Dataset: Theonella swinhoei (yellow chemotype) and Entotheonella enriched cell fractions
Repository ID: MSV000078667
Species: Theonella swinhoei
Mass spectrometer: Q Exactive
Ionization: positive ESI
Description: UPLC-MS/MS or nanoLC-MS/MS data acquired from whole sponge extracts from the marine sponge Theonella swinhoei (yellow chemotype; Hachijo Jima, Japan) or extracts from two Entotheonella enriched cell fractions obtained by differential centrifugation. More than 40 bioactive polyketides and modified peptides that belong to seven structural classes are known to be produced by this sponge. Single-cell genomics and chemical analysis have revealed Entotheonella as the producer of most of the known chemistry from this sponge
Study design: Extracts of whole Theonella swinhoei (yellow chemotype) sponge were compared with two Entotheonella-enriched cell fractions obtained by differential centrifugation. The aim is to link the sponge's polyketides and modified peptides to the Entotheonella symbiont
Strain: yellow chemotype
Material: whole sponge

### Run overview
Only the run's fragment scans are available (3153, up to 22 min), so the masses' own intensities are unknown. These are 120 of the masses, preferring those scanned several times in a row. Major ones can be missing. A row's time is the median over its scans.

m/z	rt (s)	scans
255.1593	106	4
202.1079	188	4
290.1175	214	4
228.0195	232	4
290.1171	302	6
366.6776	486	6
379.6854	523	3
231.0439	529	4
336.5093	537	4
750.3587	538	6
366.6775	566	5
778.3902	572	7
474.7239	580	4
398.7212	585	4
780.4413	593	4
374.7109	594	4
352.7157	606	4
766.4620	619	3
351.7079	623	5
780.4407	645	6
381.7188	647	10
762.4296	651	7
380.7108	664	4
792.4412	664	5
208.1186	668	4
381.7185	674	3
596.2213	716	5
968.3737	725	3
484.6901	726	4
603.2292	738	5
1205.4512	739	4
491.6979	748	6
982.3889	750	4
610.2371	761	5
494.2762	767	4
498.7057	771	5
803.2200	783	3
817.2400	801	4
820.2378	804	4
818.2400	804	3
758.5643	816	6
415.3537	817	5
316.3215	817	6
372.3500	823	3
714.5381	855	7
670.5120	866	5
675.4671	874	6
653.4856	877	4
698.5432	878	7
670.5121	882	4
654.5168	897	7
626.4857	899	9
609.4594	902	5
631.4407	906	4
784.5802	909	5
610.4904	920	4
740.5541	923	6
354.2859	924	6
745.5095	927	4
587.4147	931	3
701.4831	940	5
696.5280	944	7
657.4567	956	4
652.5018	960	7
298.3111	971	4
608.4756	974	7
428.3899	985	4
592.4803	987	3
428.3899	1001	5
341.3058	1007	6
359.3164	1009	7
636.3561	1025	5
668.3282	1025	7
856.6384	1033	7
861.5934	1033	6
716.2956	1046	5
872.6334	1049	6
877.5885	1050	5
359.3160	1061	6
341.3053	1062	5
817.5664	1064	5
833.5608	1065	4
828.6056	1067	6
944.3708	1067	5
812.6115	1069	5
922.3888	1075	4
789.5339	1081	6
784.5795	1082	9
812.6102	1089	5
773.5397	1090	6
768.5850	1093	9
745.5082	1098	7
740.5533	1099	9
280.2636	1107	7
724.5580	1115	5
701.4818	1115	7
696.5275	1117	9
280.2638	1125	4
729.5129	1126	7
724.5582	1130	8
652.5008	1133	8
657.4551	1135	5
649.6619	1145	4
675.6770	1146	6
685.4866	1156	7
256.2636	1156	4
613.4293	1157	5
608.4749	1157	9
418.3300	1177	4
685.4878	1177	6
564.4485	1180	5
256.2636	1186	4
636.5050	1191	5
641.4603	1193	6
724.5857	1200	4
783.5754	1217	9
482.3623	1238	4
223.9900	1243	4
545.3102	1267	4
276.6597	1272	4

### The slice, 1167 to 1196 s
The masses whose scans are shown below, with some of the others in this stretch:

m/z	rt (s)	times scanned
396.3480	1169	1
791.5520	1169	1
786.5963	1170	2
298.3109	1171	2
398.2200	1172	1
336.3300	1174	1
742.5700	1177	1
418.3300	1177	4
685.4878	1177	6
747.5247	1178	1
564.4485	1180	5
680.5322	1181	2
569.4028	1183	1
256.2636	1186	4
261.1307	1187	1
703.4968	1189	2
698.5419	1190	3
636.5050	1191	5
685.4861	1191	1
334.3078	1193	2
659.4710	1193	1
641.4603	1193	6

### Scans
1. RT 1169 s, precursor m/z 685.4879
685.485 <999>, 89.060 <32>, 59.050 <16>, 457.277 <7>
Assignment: Ion C36H70NaO10+, likely [M+Na]+ of C36H70O10; structure open. This ion alone may not settle the call.
Peak formulas, by exact mass:
  59.050: C3H7O+
  457.277: C22H42NaO8+
  685.485: C36H70NaO10+ (precursor)

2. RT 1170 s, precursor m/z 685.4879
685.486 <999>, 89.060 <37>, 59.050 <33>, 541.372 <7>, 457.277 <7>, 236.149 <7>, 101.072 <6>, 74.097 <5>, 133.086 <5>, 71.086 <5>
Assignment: Ion C36H70NaO10+, likely [M+Na]+ of C36H70O10; structure open. This ion alone may not settle the call.
Peak formulas, by exact mass:
  59.050: C3H7O+
  71.086: C5H11+
  457.277: C22H42NaO8+
  541.372: C28H54NaO8+
  685.486: C36H70NaO10+ (precursor)

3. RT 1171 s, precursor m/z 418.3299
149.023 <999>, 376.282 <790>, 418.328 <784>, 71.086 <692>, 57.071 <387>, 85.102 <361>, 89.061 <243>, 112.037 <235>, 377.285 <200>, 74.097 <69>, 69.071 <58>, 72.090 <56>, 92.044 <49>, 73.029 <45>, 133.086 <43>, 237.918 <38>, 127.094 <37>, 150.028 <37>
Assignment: Tentative composition C24H45NNaO3+.
Possible structures for C24H45NO3 [M+Na]+ (probability):
  propan-2-yl 2-[methyl-[(Z)-octadec-9-enoyl]amino]acetate, CCCCCCCCC=CCCCCCCCC(=O)N(C)CC(=O)OC(C)C 12%
  propan-2-yl (2S)-2-[[(Z)-octadec-9-enoyl]amino]propanoate, CCCCCCCCC=CCCCCCCCC(=O)NC(C)C(=O)OC(C)C 10%
  other 78%
Peak formulas, by exact mass:
  57.071: C4H9+
  69.071: C5H9+
  71.086: C5H11+
  73.029: C3H5O2+
  74.097: C4H12N+
  85.102: C6H13+
  112.037: C3H7NNaO2+
  376.282: C21H39NNaO3+ loss of C3H6
  418.328: C24H45NNaO3+ (precursor)

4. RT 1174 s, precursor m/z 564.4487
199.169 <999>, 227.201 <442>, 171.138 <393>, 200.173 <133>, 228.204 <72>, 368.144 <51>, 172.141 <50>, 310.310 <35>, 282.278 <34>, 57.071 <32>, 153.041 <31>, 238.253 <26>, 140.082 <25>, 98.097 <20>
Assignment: Tentative composition C30H62NO8+.
Possible structures for C30H58O8 [M+NH4]+ (probability):
  CCCCCCCCCCCC(=O)OCCOCCOCCOCCOCCOC(=O)C(CC)CCCC 4%
  CCCCCCCCCC(=O)OCCOCCOCCOCCOCCOC(=O)CCCCCCCCC 3%
  CCCCCCCCCCCC(=O)OCCOCCOCCOCCOCCOC(=O)CCCCCCC 3%
  other 90%
Peak formulas, by exact mass:
  171.138: C10H19O2+
  199.169: C12H23O2+
  227.201: C14H27O2+

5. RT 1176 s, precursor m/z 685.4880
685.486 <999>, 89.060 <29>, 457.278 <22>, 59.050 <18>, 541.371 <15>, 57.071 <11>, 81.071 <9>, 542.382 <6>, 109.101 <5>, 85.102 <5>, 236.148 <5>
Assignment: Tentative composition C36H70NaO10+.
Possible structures for C36H70O10 [M+Na]+ (probability):
  CCCCCCCCCCCCCC(=O)OCCOCCOCCOCCOCCOCCOCCOC(=O)CCCCCCC (in silico) 15%
  other 85%
Peak formulas, by exact mass:
  57.071: C4H9+
  59.050: C3H7O+
  81.071: C6H9+
  85.102: C6H13+
  109.101: C8H13+
  457.278: C22H42NaO8+
  541.371: C28H54NaO8+
  685.486: C36H70NaO10+ (precursor)

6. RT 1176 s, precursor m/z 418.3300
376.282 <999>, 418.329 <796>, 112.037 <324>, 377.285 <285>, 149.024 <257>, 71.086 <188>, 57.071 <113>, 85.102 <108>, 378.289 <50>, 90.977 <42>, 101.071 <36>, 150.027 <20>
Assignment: Tentative composition C24H45NNaO3+.
Possible structures for C24H45NO3 [M+Na]+ (probability):
  propan-2-yl 2-[methyl-[(Z)-octadec-9-enoyl]amino]acetate, CCCCCCCCC=CCCCCCCCC(=O)N(C)CC(=O)OC(C)C 12%
  propan-2-yl (2S)-2-[[(Z)-octadec-9-enoyl]amino]propanoate, CCCCCCCCC=CCCCCCCCC(=O)NC(C)C(=O)OC(C)C 10%
  other 78%
Peak formulas, by exact mass:
  57.071: C4H9+
  71.086: C5H11+
  85.102: C6H13+
  112.037: C3H7NNaO2+
  376.282: C21H39NNaO3+ loss of C3H6
  418.329: C24H45NNaO3+ (precursor)

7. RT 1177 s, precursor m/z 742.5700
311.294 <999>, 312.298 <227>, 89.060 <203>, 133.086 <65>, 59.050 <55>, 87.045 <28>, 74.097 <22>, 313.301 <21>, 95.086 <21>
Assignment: Tentatively CCCCCCCCCCCCCCCCCC(=O)OCCOCCOCCOCCOCCOCCOCCOCCOCCOCCO or a related isomer (C38H76O12, [M+NH4]+). Likely class: Fatty Acyls.
Peak formulas, by exact mass:
  59.050: C3H7O+
  89.060: C4H9O2+
  133.086: C6H13O3+
  311.294: C20H39O2+

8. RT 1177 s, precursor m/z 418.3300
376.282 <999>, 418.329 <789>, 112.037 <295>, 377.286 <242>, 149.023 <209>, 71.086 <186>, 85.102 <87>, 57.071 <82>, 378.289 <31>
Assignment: Tentative composition C24H45NNaO3+.
Possible structures for C24H45NO3 [M+Na]+ (probability):
  propan-2-yl 2-[methyl-[(Z)-octadec-9-enoyl]amino]acetate, CCCCCCCCC=CCCCCCCCC(=O)N(C)CC(=O)OC(C)C 12%
  propan-2-yl (2S)-2-[[(Z)-octadec-9-enoyl]amino]propanoate, CCCCCCCCC=CCCCCCCCC(=O)NC(C)C(=O)OC(C)C 10%
  other 78%
Peak formulas, by exact mass:
  57.071: C4H9+
  71.086: C5H11+
  85.102: C6H13+
  112.037: C3H7NNaO2+
  376.282: C21H39NNaO3+ loss of C3H6
  418.329: C24H45NNaO3+ (precursor)

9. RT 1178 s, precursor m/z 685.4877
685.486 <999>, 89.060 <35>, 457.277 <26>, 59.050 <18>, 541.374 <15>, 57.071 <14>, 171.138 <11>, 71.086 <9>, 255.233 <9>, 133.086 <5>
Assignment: Tentative composition C36H70NaO10+.
Possible structures for C36H70O10 [M+Na]+ (probability):
  CCCCCCCCCCCCCC(=O)OCCOCCOCCOCCOCCOCCOCCOC(=O)CCCCCCC (in silico) 15%
  other 85%
Peak formulas, by exact mass:
  57.071: C4H9+
  59.050: C3H7O+
  71.086: C5H11+
  171.138: C10H19O2+
  255.233: C16H31O2+
  541.374: C28H54NaO8+
  685.486: C36H70NaO10+ (precursor)

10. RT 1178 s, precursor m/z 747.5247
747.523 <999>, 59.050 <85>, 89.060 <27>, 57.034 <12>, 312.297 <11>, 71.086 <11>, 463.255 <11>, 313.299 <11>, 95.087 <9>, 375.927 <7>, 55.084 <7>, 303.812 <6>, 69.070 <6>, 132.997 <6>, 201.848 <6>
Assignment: Elutes with scan 7, and together they fit one molecule, C38H76O12, as [M+NH4]+ there and [M+Na]+ here. Tentatively CCCCCCCCCCCCCCCCCC(=O)OCCOCCOCCOCCOCCOCCOCCOCCOCCOCCO or a related isomer (C38H76O12, [M+Na]+). Likely class: Fatty Acyls. This ion alone may not settle the call.
Peak formulas, by exact mass:
  57.034: C3H5O+
  59.050: C3H7O+
  69.070: C5H9+
  71.086: C5H11+
  89.060: C4H9O2+
  95.087: C7H11+
  463.255: C20H40NaO10+
  747.523: C38H76NaO12+ (precursor)

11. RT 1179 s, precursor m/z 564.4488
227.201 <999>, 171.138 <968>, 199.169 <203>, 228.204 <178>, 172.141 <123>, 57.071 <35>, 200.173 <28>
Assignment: [M+NH4]+ of C30H58O8; probably CCCCCCCCCCCC(=O)OCCOCCOCCOCCOCCOC(=O)CCCCCCC or a near isomer. Likely class: Glycerolipids.
Peak formulas, by exact mass:
  171.138: C10H19O2+
  199.169: C12H23O2+
  227.201: C14H27O2+

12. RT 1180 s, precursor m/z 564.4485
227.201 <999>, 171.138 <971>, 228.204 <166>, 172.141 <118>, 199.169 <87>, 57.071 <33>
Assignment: [M+NH4]+ of C30H58O8; probably CCCCCCCCCCCC(=O)OCCOCCOCCOCCOCCOC(=O)CCCCCCC or a near isomer. Likely class: Glycerolipids.
Peak formulas, by exact mass:
  171.138: C10H19O2+
  199.169: C12H23O2+
  227.201: C14H27O2+

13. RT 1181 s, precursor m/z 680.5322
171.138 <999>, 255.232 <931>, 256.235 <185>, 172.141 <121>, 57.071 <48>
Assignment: Ion C36H74NO10+, likely [M+NH4]+ of C36H70O10; structure open.
Possible structures for C36H70O10 [M+NH4]+ (probability):
  CCCCCCCCCCCCCC(=O)OCCOCCOCCOCCOCCOCCOCCOC(=O)CCCCCCC (in silico) 20%
  other 80%
Peak formulas, by exact mass:
  57.071: C4H9+
  171.138: C10H19O2+
  255.232: C16H31O2+

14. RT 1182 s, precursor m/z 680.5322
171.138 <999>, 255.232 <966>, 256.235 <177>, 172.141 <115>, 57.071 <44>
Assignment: Ion C36H74NO10+, likely [M+NH4]+ of C36H70O10; structure open.
Possible structures for C36H70O10 [M+NH4]+ (probability):
  CCCCCCCCCCCCCC(=O)OCCOCCOCCOCCOCCOCCOCCOC(=O)CCCCCCC (in silico) 20%
  other 80%
Peak formulas, by exact mass:
  57.071: C4H9+
  171.138: C10H19O2+
  255.232: C16H31O2+

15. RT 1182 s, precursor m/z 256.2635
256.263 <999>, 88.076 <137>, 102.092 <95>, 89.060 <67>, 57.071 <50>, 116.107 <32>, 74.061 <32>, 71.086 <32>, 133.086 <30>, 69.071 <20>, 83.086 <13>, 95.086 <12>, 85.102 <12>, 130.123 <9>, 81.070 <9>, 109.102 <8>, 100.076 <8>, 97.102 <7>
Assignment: [M+H]+ of C16H33NO; probably Palmitamide, CCCCCCCCCCCCCCCC(N)=O or a near isomer. Likely class: Fatty Acyls.
Peak formulas, by exact mass:
  57.071: C4H9+
  69.071: C5H9+
  71.086: C5H11+
  74.061: C3H8NO+
  81.070: C6H9+
  83.086: C6H11+
  85.102: C6H13+
  88.076: C4H10NO+
  95.086: C7H11+
  97.102: C7H13+
  100.076: C5H10NO+
  102.092: C5H12NO+
  109.102: C8H13+
  116.107: C6H14NO+
  130.123: C7H16NO+
  256.263: C16H34NO+ (precursor)

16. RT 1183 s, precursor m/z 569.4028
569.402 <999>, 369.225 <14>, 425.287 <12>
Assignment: Comes out with scan 11, and together they fit one molecule, C30H58O8, as [M+NH4]+ there and [M+Na]+ here. Tentatively CCCCCCCCCCCC(=O)OCCOCCOCCOCCOCCOC(=O)CCCCCCC or a related isomer (C30H58O8, [M+Na]+). This ion alone may not settle the call.
Peak formulas, by exact mass:
  369.225: C18H34NaO6+
  425.287: C22H42NaO6+
  569.402: C30H58NaO8+ (precursor)

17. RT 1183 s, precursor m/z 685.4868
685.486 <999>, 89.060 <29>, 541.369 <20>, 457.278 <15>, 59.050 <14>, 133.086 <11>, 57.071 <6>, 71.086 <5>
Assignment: Ion C36H70NaO10+, likely [M+Na]+ of C36H70O10; structure open. This ion alone may not settle the call.
Peak formulas, by exact mass:
  57.071: C4H9+
  59.050: C3H7O+
  71.086: C5H11+
  457.278: C22H42NaO8+
  685.486: C36H70NaO10+ (precursor)

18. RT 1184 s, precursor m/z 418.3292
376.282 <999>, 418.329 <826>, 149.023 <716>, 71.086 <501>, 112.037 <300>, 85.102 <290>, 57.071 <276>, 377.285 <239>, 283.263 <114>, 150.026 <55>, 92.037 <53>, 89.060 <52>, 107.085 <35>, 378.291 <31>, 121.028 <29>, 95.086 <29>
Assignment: Tentative composition C24H45NNaO3+.

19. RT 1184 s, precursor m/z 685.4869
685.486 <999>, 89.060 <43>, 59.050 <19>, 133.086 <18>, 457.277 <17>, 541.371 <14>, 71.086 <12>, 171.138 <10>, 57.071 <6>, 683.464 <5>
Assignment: Ion C36H70NaO10+, likely [M+Na]+ of C36H70O10; structure open. This ion alone may not settle the call.
Peak formulas, by exact mass:
  57.071: C4H9+
  59.050: C3H7O+
  71.086: C5H11+
  171.138: C10H19O2+
  457.277: C22H42NaO8+
  541.371: C28H54NaO8+
  685.486: C36H70NaO10+ (precursor)

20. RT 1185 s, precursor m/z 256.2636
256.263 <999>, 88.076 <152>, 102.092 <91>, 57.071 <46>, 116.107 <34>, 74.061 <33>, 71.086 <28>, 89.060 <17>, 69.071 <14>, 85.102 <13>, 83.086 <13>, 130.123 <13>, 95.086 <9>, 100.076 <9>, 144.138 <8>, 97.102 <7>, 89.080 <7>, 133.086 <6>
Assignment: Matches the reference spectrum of Palmitamide. Formula C16H33NO, ion [M+H]+, structure CCCCCCCCCCCCCCCC(N)=O. Shorthand FA 16:0 amide. The spectrum does not place double bonds or branches. Class: Lipids and lipid-like molecules / Fatty Acyls.
Peak formulas, by exact mass:
  57.071: C4H9+
  69.071: C5H9+
  71.086: C5H11+
  74.061: C3H8NO+
  83.086: C6H11+
  85.102: C6H13+
  88.076: C4H10NO+
  97.102: C7H13+
  100.076: C5H10NO+
  102.092: C5H12NO+
  116.107: C6H14NO+
  130.123: C7H16NO+
  144.138: C8H18NO+
  256.263: C16H34NO+ (precursor)

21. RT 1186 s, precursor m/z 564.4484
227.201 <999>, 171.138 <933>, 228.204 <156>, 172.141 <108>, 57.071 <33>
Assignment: [M+NH4]+ of C30H58O8; probably CCCCCCCCCCCC(=O)OCCOCCOCCOCCOCCOC(=O)CCCCCCC or a near isomer. Likely class: Glycerolipids.
Peak formulas, by exact mass:
  171.138: C10H19O2+
  227.201: C14H27O2+

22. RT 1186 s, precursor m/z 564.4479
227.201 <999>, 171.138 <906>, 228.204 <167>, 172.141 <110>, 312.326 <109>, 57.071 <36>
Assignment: [M+NH4]+ of C30H58O8; probably CCCCCCCCCCCC(=O)OCCOCCOCCOCCOCCOC(=O)CCCCCCC or a near isomer. Likely class: Glycerolipids.
Peak formulas, by exact mass:
  171.138: C10H19O2+
  227.201: C14H27O2+
  312.326: C20H42NO+

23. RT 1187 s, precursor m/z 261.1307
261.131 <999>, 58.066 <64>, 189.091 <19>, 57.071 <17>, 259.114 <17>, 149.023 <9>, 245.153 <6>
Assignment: Low-mass fragments fit 58.066 C3H8N+, 57.071 C4H9+. Formula: undetermined. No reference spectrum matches.

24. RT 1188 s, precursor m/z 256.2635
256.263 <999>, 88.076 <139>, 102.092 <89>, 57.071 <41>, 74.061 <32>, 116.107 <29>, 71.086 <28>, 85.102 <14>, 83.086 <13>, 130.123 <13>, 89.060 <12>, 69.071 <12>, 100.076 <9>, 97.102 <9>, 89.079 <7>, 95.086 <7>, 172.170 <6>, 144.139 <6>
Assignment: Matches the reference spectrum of Palmitamide. Formula C16H33NO, ion [M+H]+, structure CCCCCCCCCCCCCCCC(N)=O. Shorthand FA 16:0 amide. Branching and double-bond position are not determined by this spectrum. (Lipids and lipid-like molecules / Fatty Acyls).
Peak formulas, by exact mass:
  57.071: C4H9+
  69.071: C5H9+
  71.086: C5H11+
  74.061: C3H8NO+
  83.086: C6H11+
  85.102: C6H13+
  88.076: C4H10NO+
  97.102: C7H13+
  100.076: C5H10NO+
  102.092: C5H12NO+
  116.107: C6H14NO+
  130.123: C7H16NO+
  144.139: C8H18NO+
  172.170: C10H22NO+ loss of C6H12
  256.263: C16H34NO+ (precursor)

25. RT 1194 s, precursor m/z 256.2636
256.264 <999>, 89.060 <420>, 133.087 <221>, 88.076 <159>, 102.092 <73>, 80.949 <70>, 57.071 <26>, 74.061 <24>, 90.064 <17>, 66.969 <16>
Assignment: Composition C16H34NO+; not identified further.

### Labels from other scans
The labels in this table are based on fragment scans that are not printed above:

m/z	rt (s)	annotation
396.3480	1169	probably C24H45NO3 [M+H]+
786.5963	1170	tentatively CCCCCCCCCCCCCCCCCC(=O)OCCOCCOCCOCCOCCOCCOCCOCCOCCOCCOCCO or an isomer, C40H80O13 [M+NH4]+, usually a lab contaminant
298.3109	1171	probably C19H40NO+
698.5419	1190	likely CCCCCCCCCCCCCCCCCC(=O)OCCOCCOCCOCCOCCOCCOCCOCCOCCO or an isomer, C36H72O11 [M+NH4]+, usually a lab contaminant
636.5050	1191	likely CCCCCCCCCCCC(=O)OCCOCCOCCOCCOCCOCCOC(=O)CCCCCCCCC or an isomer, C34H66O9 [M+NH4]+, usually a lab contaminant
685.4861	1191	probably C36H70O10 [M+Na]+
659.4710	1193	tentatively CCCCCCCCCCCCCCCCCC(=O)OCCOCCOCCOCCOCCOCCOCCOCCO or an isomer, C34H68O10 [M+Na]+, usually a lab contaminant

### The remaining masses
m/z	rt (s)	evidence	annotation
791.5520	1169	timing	probably [M+Na]+ of the molecule that gives 786.5963 (C40H80O13), usually a lab contaminant
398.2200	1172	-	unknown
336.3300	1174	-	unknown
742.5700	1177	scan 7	tentatively CCCCCCCCCCCCCCCCCC(=O)OCCOCCOCCOCCOCCOCCOCCOCCOCCOCCO or an isomer, C38H76O12 [M+NH4]+, usually a lab contaminant
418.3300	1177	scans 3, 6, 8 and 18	tentatively C24H45NNaO3+
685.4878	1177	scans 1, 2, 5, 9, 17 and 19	probably C36H70O10 [M+Na]+
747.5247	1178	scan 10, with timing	probably [M+Na]+ of the molecule that gives 742.5700 (C38H76O12), usually a lab contaminant
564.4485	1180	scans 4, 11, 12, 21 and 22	likely CCCCCCCCCCCC(=O)OCCOCCOCCOCCOCCOC(=O)CCCCCCC or an isomer, C30H58O8 [M+NH4]+, usually a lab contaminant
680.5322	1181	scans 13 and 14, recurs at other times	probably C36H70O10 [M+NH4]+ (perhaps background, or a peak's tail)
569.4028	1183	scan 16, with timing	probably [M+Na]+ of the molecule that gives 564.4485 (likely CCCCCCCCCCCC(=O)OCCOCCOCCOCCOCCOC(=O)CCCCCCC or an isomer), usually a lab contaminant
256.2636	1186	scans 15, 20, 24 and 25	likely Palmitamide or an isomer, C16H33NO [M+H]+, usually a lab contaminant
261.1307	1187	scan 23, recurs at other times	unknown (perhaps background, or a peak's tail)
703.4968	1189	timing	probably [M+Na]+ of the molecule that gives 698.5419 (C36H72O11), usually a lab contaminant
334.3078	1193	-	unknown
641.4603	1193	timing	probably [M+Na]+ of the molecule that gives 636.5050 (C34H66O9), usually a lab contaminant

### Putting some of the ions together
- At 1170 s, 2 masses probably come from one molecule, tentatively CCCCCCCCCCCCCCCCCC(=O)OCCOCCOCCOCCOCCOCCOCCOCCOCCOCCOCCO or an isomer (C40H80O13), usually a lab contaminant: 786.5963 [M+NH4]+ and 791.5520 [M+Na]+.
- At 1177 s, 2 masses probably come from one molecule, tentatively CCCCCCCCCCCCCCCCCC(=O)OCCOCCOCCOCCOCCOCCOCCOCCOCCOCCO or an isomer (C38H76O12), usually a lab contaminant: 742.5700 [M+NH4]+ and 747.5247 [M+Na]+.
- At 1180 s, 2 masses probably come from one molecule, likely CCCCCCCCCCCC(=O)OCCOCCOCCOCCOCCOC(=O)CCCCCCC or an isomer (C30H58O8), usually a lab contaminant: 564.4485 [M+NH4]+ and 569.4028 [M+Na]+.
- At 1190 s, 2 masses probably come from one molecule, likely CCCCCCCCCCCCCCCCCC(=O)OCCOCCOCCOCCOCCOCCOCCOCCOCCO or an isomer (C36H72O11), usually a lab contaminant: 698.5419 [M+NH4]+ and 703.4968 [M+Na]+.
- At 1191 s, 2 masses probably come from one molecule, likely CCCCCCCCCCCC(=O)OCCOCCOCCOCCOCCOCCOC(=O)CCCCCCCCC or an isomer (C34H66O9), usually a lab contaminant: 636.5050 [M+NH4]+ and 641.4603 [M+Na]+.